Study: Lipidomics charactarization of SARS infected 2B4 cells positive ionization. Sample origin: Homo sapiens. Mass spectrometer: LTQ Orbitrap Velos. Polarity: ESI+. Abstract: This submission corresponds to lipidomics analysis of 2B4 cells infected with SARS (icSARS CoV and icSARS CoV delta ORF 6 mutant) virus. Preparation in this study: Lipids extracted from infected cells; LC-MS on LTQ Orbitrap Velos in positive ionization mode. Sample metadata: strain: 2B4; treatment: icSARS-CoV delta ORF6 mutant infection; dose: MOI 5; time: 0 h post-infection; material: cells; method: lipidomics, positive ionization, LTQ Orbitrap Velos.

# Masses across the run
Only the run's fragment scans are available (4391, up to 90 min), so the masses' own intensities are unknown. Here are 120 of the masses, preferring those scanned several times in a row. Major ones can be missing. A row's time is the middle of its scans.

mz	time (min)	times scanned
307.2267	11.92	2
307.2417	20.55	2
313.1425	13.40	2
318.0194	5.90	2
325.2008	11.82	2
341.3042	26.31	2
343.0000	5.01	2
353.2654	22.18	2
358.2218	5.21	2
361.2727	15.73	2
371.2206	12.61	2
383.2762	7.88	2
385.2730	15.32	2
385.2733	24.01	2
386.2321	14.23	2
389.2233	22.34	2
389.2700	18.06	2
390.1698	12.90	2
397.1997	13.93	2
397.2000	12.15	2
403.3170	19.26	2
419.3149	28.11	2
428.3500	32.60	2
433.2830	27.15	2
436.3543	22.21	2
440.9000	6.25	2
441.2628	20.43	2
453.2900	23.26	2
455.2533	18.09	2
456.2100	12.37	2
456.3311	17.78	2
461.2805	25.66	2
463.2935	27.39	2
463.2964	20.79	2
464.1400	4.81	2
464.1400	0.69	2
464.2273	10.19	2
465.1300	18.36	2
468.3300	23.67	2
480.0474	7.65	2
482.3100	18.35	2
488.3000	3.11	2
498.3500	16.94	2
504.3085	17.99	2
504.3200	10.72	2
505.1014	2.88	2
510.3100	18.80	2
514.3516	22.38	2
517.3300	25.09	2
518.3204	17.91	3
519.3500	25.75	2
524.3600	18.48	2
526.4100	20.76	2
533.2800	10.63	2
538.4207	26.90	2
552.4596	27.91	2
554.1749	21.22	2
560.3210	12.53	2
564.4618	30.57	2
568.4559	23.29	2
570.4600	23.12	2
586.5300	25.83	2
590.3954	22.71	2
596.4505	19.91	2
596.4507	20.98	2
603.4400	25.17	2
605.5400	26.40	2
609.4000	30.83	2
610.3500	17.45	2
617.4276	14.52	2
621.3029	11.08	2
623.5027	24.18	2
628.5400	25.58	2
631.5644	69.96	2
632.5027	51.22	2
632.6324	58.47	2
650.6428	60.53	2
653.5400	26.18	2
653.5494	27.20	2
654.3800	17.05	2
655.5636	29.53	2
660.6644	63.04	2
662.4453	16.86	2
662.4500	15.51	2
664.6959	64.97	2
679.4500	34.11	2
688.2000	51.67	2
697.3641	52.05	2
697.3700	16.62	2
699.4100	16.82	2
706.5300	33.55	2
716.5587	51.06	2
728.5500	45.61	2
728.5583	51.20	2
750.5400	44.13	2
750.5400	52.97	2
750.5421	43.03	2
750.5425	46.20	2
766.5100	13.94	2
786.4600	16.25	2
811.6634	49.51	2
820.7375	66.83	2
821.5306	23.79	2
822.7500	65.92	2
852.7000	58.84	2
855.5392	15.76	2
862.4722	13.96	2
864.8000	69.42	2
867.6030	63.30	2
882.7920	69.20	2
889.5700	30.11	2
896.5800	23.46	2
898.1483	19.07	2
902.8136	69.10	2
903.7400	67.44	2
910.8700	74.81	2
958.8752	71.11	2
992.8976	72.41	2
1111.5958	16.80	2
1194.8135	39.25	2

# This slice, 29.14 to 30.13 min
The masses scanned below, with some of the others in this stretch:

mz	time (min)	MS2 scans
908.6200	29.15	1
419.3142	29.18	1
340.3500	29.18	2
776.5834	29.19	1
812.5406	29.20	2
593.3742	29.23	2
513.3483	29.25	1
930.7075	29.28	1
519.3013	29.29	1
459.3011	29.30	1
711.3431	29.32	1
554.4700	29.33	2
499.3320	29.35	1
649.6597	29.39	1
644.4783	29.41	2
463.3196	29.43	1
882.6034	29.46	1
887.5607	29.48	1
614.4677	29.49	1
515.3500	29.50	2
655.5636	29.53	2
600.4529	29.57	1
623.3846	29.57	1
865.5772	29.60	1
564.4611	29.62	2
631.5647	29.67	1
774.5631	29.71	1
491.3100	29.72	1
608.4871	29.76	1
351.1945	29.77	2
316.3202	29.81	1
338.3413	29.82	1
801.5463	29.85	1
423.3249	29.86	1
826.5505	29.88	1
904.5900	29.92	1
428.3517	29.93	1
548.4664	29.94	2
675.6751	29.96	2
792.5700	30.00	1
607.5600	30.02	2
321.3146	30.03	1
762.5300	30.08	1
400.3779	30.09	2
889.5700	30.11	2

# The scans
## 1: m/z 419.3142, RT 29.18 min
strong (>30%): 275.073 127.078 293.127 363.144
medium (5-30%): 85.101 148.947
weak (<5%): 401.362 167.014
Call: The ion is C26H43O4+. A better scan would help confirm this. Some main peaks are unassigned, so the spectrum may be mixed.

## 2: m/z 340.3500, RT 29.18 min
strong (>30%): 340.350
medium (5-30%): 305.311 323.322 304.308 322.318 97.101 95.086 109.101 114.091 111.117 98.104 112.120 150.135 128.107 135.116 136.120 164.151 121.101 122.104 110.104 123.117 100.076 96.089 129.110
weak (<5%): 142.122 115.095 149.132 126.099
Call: Fragments with one fitting formula: 135.116 C10H15+, 123.117 C9H15+, 121.101 C9H13+, 114.091 C6H12NO+, 111.117 C8H15+, 109.101 C8H13+, 100.076 C5H10NO+, 97.101 C7H13+, 95.086 C7H11+.

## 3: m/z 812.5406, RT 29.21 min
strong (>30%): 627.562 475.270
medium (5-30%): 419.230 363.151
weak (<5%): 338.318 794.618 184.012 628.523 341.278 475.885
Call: Tentative composition C44H79NO10P+.
Fragment ions:
  419.230 C23H33NO6+•
  475.270 C27H39O7+

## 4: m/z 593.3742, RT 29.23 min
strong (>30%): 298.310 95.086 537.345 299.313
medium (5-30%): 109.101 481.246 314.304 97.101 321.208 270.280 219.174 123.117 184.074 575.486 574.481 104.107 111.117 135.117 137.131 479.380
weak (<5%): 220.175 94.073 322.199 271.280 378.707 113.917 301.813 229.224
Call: Fragments with one fitting formula: 135.117 C10H15+, 123.117 C9H15+, 111.117 C8H15+, 109.101 C8H13+, 104.107 C5H14NO+, 97.101 C7H13+, 95.086 C7H11+.

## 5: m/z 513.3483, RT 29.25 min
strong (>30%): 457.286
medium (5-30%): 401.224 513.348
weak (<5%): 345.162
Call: Tentative composition C32H50O3P+.
Fragment ions:
  401.224 C24H34O3P+ (C8H16 lost)
  457.286 C28H42O3P+ (C4H8 lost)
  513.348 C32H50O3P+ (precursor)
Possible structures for C32H49O3P [M+H]+ (probability):
  CC(C)COp1oc2c(C(C)(C)C)cc(C(C)(C)C)cc2c2cc(C(C)(C)C)cc(C(C)(C)C)c2o1 (0.12)
  CCCCOp1oc2c(C(C)(C)C)cc(C(C)(C)C)cc2c2cc(C(C)(C)C)cc(C(C)(C)C)c2o1 (in silico) (0.08)
  CC(C)COp1oc2c(CC(C)C)cc(CC(C)C)cc2c2cc(CC(C)C)cc(CC(C)C)c2o1 (0.04)
  none of these (0.76)

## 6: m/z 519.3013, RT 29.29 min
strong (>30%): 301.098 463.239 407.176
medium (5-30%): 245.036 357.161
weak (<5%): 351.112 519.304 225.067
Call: Precursor loses C4H8 to 463.239. Ranked ion formulas (unconfirmed): C33H44O3P+ 0.35.

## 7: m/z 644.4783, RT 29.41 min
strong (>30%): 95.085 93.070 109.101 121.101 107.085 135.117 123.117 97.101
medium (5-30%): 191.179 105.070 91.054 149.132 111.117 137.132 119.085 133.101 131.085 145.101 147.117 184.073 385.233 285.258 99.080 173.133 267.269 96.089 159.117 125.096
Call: Fragments with one fitting formula: 173.133 C13H17+, 159.117 C12H15+, 149.132 C11H17+, 147.117 C11H15+, 145.101 C11H13+, 137.132 C10H17+, 135.117 C10H15+, 133.101 C10H13+, 131.085 C10H11+, 123.117 C9H15+, 121.101 C9H13+, 119.085 C9H11+, 111.117 C8H15+, 109.101 C8H13+, 107.085 C8H11+, 105.070 C8H9+, 97.101 C7H13+, 95.085 C7H11+, 93.070 C7H9+, 91.054 C7H7+. Often a marker: 91.054 (benzyl or tropylium); isomers are possible. Ranked ion formulas (unconfirmed): C39H67NO4P+ 0.19.

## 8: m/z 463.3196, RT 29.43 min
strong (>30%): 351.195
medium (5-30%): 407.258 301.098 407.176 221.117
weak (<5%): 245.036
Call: Precursor loses C4H8 to 407.258. Ranked ion formulas (unconfirmed): C31H43O3+ 0.48.

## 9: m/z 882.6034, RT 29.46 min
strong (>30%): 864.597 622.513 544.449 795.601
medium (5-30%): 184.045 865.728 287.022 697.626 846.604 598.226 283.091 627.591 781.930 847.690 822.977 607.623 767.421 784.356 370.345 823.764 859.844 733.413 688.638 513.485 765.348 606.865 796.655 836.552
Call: Tentative composition C45H89NO13P+. This ion alone may not settle the call.
Fragment ions:
  184.045 C4H10NO7+
  513.485 C32H65O4+
  544.449 C31H63NO4P+
  622.513 C34H73NO6P+
  627.591 C39H79O5+
  688.638 C41H87NO4P+ (C4H2O9 lost)
  697.626 C43H86O4P+ (C2H3NO9 lost)
  864.597 C45H87NO12P+ (H2O lost)

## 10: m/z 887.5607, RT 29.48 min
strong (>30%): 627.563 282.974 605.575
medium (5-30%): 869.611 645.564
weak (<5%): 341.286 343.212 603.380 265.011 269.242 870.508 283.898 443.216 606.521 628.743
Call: Tentative composition C47H84O13P+. A better scan would help confirm this.

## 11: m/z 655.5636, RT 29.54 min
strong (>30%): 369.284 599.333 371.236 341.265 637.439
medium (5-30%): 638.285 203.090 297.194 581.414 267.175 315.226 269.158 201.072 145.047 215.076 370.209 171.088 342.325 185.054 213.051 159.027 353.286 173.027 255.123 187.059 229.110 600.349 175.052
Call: The ion is C43H75O4+. A better scan would help confirm this. Some main peaks are unassigned, so the spectrum may be mixed.

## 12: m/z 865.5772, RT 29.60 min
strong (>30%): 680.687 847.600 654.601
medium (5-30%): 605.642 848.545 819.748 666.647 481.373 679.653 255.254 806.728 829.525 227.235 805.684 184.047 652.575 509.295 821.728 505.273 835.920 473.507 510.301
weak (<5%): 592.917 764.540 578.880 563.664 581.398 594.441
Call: The ion is C45H86O13P+. This ion alone may not settle the call. Some main peaks are unassigned, so the spectrum may be mixed.

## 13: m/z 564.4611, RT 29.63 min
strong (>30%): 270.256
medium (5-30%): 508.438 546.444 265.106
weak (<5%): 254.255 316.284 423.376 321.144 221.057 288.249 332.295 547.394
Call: Ranked ion formulas (unconfirmed): C34H62NO5+ 0.63. Assuming C34H62NO5+: fragment formulas: 508.438 C31H58NO4+, 316.284 C18H38NO3+, 265.106 C14H17O5+.

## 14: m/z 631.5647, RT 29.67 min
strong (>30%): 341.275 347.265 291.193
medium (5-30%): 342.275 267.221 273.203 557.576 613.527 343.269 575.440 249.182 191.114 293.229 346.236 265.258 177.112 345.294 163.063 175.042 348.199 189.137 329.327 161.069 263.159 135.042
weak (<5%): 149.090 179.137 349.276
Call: The ion is C41H75O4+. A better scan would help confirm this. Some main peaks are unassigned, so the spectrum may be mixed.

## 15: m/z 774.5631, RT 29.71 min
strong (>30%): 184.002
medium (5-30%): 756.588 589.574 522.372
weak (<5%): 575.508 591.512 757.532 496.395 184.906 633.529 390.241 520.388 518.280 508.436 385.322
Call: Likely the lipid PS O-36:2 (C42H80NO9P, [M+H]+). A better scan would help confirm this.

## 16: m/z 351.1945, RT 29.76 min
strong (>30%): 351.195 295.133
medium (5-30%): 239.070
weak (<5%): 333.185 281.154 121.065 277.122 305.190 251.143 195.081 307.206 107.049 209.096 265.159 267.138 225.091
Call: The ion is C23H27O3+.
Fragment ions:
  121.065 C8H9O+
  239.070 C15H11O3+ (C8H16 lost)
  277.122 C19H17O2+ (C4H10O lost)
  281.154 C19H21O2+ (C4H6O lost)
  295.133 C19H19O3+ (C4H8 lost)
  333.185 C23H25O2+ (H2O lost)
  351.195 C23H27O3+ (precursor)

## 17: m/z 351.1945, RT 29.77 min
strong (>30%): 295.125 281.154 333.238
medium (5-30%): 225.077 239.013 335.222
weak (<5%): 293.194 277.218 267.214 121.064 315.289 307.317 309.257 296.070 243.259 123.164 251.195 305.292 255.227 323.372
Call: The ion is C23H27O3+. A better scan would help confirm this. Some main peaks are unassigned, so the spectrum may be mixed.

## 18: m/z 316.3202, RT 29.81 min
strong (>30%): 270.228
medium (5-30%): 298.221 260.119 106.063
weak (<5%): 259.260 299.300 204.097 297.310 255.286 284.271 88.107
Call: Tentative composition C19H42NO2+. A better scan would help confirm this. Some main peaks are unassigned, so the spectrum may be mixed.

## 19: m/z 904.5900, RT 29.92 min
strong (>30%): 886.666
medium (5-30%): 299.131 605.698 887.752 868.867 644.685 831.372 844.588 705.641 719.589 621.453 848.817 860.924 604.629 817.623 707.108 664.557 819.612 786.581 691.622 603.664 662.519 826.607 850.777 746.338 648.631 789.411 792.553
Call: Tentative composition C47H87NO13P+. Some main peaks are unassigned, so the spectrum may be mixed.

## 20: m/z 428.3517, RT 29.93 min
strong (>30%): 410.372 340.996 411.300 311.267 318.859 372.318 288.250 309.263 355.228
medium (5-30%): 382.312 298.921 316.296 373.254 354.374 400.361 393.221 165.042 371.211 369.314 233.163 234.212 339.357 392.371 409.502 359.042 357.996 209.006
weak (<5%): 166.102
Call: Tentative composition C28H46NO2+. A better scan would help confirm this. Some main peaks are unassigned, so the spectrum may be mixed.

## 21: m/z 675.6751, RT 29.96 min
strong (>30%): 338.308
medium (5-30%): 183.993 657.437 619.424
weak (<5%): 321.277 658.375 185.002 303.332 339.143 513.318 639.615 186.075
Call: Tentative composition C44H87N2O2+. A better scan would help confirm this.

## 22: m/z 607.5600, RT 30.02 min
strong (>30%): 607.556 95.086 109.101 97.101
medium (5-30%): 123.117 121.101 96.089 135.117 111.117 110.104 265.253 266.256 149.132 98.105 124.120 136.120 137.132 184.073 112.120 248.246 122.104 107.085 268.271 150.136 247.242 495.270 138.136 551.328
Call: Fragments with one fitting formula: 149.132 C11H17+, 137.132 C10H17+, 135.117 C10H15+, 123.117 C9H15+, 121.101 C9H13+, 111.117 C8H15+, 109.101 C8H13+, 107.085 C8H11+, 97.101 C7H13+, 95.086 C7H11+.

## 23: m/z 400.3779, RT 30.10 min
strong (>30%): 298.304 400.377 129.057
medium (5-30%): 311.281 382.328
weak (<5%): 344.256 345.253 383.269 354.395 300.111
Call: The ion is C24H50NO3+. A better scan would help confirm this. Some main peaks are unassigned, so the spectrum may be mixed.

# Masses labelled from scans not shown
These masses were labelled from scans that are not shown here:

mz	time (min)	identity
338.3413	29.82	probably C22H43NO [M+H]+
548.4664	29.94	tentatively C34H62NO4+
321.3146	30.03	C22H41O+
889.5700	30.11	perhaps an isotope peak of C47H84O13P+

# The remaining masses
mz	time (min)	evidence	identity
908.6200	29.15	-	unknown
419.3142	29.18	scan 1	probably C26H43O4+ (the spectrum may be mixed)
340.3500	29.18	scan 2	unknown
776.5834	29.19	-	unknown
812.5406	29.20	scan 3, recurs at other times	tentatively C44H79NO10P+ (perhaps background, or a peak's tail)
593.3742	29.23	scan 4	unknown
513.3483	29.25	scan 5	tentatively C32H50O3P+
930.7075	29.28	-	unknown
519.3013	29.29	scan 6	unknown
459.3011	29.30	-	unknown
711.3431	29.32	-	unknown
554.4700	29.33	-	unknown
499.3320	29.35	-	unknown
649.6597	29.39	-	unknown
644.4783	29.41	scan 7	unknown
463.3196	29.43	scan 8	unknown
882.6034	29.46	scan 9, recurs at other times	tentatively C45H89NO13P+ (perhaps background, or a peak's tail)
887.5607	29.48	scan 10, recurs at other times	tentatively C47H84O13P+ (perhaps background, or a peak's tail)
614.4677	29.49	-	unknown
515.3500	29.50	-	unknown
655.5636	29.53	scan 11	probably C43H75O4+ (the spectrum may be mixed)
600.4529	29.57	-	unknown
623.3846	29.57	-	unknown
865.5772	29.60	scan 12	probably C45H86O13P+ (the spectrum may be mixed)
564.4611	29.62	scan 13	unknown
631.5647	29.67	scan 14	probably C41H75O4+ (the spectrum may be mixed)
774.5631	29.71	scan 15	likely PS O-36:2, C42H80NO9P [M+H]+
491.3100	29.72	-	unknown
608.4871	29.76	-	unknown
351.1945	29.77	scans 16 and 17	C23H27O3+
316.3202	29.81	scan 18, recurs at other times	tentatively C19H42NO2+ (the spectrum may be mixed) (perhaps background, or a peak's tail)
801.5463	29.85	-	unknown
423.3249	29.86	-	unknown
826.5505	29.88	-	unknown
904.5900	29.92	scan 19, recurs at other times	tentatively C47H87NO13P+ (the spectrum may be mixed) (perhaps background, or a peak's tail)
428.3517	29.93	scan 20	tentatively C28H46NO2+ (the spectrum may be mixed)
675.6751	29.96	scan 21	tentatively C44H87N2O2+
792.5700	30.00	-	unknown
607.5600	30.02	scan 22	unknown
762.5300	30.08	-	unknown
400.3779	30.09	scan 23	probably C24H50NO3+ (the spectrum may be mixed)